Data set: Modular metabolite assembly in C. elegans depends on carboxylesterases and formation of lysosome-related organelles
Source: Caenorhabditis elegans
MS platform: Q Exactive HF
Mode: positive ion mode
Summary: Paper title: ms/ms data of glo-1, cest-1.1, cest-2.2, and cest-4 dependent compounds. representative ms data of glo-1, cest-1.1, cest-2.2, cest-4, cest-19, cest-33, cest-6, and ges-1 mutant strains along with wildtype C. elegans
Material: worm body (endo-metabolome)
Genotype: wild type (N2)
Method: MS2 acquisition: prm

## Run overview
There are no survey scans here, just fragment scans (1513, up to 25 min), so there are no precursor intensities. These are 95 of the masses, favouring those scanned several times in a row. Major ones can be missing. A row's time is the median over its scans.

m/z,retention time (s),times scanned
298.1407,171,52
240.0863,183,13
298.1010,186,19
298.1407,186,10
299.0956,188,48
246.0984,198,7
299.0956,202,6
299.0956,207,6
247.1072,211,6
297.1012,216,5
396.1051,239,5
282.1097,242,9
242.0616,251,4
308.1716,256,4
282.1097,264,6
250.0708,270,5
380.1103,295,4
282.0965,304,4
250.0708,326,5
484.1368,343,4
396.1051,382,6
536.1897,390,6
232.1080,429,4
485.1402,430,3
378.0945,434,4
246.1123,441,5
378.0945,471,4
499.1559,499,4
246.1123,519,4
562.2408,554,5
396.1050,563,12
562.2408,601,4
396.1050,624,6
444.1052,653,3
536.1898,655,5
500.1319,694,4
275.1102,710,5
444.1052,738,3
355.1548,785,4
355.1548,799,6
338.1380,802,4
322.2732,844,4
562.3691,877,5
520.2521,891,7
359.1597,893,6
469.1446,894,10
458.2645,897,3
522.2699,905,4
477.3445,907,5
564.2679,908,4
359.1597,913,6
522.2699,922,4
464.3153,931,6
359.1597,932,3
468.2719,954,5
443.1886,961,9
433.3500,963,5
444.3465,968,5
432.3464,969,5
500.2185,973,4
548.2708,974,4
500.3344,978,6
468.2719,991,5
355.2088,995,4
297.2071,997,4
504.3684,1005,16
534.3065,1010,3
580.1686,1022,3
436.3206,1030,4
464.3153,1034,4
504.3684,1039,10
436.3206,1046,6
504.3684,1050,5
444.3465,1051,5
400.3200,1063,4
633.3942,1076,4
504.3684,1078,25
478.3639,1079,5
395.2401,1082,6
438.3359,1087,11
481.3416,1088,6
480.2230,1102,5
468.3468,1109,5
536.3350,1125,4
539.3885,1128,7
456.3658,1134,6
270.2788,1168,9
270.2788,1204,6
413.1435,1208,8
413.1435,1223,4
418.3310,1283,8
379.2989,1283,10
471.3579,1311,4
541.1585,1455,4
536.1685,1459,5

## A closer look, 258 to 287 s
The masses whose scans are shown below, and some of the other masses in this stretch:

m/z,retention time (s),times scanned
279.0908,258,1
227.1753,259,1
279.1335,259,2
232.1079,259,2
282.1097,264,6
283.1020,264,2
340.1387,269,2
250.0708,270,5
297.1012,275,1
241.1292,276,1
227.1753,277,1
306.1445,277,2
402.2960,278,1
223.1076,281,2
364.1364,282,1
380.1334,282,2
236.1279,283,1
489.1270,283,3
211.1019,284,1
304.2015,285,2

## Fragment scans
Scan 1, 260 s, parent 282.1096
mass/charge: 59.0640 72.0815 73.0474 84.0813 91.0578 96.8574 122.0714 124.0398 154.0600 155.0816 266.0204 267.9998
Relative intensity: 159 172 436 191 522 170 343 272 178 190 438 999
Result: Small ions: 155.0816 C7H11N2O2+, 124.0398 C6H6NO2+, 122.0714 C6H8N3+, 84.0813 C5H10N+, 72.0815 C4H10N+. Often a marker: 84.0813 (lysine or pipecolate immonium); isomers are possible.

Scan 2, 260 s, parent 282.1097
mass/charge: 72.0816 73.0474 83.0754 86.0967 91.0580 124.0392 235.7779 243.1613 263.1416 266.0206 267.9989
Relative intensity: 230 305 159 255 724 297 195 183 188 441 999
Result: Tentative composition C12H17N4O2S+. What was isolated is the M+1 isotope of that ion.

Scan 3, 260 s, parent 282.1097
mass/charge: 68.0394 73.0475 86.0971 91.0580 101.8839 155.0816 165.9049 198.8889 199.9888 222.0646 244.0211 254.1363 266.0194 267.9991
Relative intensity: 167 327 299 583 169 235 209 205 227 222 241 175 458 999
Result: Small ions: 155.0816 C7H11N2O2+, 86.0971 C5H12N+. Often a marker: 86.0971 (leucine or isoleucine immonium); isomers are possible.

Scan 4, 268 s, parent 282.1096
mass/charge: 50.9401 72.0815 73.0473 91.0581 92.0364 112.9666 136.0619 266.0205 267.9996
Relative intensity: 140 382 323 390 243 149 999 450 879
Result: Small ions: 136.0619 C5H6N5+, 72.0815 C4H10N+. Often a marker: 136.0619 (protonated adenine); isomers are possible.

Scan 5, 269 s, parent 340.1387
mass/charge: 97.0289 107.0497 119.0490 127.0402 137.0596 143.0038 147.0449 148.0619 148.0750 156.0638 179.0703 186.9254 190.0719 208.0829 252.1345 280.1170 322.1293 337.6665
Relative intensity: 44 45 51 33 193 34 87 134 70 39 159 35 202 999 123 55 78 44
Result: Level 4: C16H21NO7 | [M+H]+.
Peak formulas, by exact mass:
  m/z 97.0289 C5H5O2+
  m/z 107.0497 C7H7O+
  m/z 119.0490 C8H7O+
  m/z 137.0596 C8H9O2+
  m/z 147.0449 C9H7O2+
  m/z 179.0703 C10H11O3+
  m/z 190.0719 C7H12NO5+
  m/z 208.0829 C7H14NO6+
  m/z 322.1293 C16H20NO6+ (H2O lost)

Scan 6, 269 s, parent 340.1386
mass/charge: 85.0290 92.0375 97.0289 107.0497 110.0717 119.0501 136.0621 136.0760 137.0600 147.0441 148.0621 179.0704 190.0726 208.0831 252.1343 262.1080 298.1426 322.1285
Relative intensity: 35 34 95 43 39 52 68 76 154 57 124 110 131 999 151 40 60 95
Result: Precursor loses C8H13NO5 to 137.0600. Small ions: 148.0621 C6H6N5+, 136.0760 C8H10NO+, 136.0621 C5H6N5+, 97.0289 C5H5O2+.

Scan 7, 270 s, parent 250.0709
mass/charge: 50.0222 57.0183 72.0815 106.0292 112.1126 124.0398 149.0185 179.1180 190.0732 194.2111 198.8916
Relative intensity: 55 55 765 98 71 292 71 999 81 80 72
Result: Small ions: 124.0398 C6H6NO2+, 72.0815 C4H10N+.

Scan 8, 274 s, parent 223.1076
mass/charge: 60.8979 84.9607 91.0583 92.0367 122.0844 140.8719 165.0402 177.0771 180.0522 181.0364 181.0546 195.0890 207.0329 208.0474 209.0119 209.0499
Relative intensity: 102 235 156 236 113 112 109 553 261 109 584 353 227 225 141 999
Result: Composition C11H15N2O3+; not identified further. This scan alone may not settle the call. Some main peaks are unassigned, so the spectrum may be mixed.

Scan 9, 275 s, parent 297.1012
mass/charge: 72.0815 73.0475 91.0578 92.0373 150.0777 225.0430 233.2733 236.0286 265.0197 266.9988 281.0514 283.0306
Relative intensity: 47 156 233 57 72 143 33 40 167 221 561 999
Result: Likely siloxane background ion.

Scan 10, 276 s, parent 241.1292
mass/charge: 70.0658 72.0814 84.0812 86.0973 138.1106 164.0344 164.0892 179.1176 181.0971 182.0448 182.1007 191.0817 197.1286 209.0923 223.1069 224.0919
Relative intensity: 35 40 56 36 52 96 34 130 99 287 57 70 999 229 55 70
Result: Ranked ion formulas (unconfirmed): C10H17N4O3+ 0.51. The first would be C10H16N4O3 as [M+H]+. Under C10H17N4O3+: assigned product ions: 181.0971 C9H13N2O2+, 84.0812 C5H10N+, 72.0814 C4H10N+.

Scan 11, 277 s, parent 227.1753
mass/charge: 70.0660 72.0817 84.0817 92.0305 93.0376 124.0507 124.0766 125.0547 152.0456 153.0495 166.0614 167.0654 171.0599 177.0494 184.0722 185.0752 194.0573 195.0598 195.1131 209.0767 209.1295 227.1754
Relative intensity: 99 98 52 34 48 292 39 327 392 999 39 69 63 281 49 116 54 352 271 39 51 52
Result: Tentative composition C12H23N2O2+. The call may need more than this one scan. Some main peaks are unassigned, so the spectrum may be mixed.

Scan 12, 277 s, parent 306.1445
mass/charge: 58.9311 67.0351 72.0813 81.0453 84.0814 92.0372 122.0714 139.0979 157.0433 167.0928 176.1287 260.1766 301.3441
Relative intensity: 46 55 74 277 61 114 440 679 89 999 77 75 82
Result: Small ions: 139.0979 C6H11N4+, 122.0714 C6H8N3+, 84.0814 C5H10N+, 81.0453 C4H5N2+, 72.0813 C4H10N+.

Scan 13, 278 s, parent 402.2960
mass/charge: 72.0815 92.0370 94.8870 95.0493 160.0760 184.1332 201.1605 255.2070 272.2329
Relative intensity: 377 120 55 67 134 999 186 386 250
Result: Small ions: 95.0493 C6H7O+, 72.0815 C4H10N+. Ranked ion formulas (unconfirmed): C20H40N3O5+ 0.27.

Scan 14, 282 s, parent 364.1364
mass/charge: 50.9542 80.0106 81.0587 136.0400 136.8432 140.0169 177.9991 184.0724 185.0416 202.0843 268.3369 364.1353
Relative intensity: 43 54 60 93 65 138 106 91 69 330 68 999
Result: Precursor loses C6H10O5 to 202.0843.

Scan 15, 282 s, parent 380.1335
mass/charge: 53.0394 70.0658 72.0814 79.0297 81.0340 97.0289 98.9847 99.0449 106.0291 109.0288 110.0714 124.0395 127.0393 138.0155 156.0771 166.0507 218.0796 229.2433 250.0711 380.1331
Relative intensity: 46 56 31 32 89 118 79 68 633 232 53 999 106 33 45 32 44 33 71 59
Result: Small ions: 127.0393 C6H7O3+, 124.0395 C6H6NO2+, 110.0714 C5H8N3+, 109.0288 C6H5O2+, 99.0449 C5H7O2+, 97.0289 C5H5O2+, 81.0340 C5H5O+, 70.0658 C4H8N+.

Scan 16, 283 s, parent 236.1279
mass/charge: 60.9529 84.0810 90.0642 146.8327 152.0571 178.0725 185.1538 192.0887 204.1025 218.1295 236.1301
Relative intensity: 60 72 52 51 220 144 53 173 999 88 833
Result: Tentative composition C13H18NO3+.
Peak formulas, by exact mass:
  m/z 84.0810 C5H10N+
  m/z 204.1025 C12H14NO2+ (CH4O lost)
  m/z 236.1301 precursor

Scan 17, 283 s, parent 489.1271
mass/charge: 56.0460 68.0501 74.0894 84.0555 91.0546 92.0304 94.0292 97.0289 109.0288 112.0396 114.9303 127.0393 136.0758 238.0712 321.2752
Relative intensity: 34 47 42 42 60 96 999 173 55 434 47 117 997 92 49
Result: Small ions: 136.0758 C8H10NO+, 127.0393 C6H7O3+, 112.0396 C5H6NO2+, 109.0288 C6H5O2+, 97.0289 C5H5O2+, 94.0292 C5H4NO+, 91.0546 C7H7+. Often a marker: 136.0758 (tyrosine immonium); isomers are possible.

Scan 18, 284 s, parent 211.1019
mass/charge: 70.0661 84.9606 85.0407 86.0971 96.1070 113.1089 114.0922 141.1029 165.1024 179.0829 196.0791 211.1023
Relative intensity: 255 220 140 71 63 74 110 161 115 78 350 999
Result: Not annotated.

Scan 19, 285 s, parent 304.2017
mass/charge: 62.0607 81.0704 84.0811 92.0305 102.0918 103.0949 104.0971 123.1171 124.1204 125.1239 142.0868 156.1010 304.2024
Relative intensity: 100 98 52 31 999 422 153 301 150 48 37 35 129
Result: Tentative composition C17H26N3O2+.
Peak formulas, by exact mass:
  m/z 62.0607 C2H8NO+
  m/z 81.0704 C6H9+
  m/z 84.0811 C5H10N+
  m/z 102.0918 C5H12NO+
  m/z 123.1171 C9H15+
  m/z 304.2024 precursor

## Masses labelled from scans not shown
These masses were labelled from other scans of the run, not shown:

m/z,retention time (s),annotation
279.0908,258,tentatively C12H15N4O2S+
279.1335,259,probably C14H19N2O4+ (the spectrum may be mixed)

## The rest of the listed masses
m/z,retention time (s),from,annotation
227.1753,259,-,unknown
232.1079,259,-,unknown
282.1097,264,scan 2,perhaps an isotope peak of C12H17N4O2S+
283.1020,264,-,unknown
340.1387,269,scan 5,probably C16H21NO7 [M+H]+
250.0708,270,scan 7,unknown
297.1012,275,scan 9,probably a siloxane background ion
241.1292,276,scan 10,unknown
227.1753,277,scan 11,tentatively C12H23N2O2+ (the spectrum may be mixed)
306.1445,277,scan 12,unknown
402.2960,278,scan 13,unknown
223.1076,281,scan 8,probably C11H15N2O3+ (the spectrum may be mixed)
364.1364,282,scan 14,unknown
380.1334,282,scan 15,unknown
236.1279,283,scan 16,tentatively C13H18NO3+
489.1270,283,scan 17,unknown
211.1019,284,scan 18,unknown
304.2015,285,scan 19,tentatively C17H26N3O2+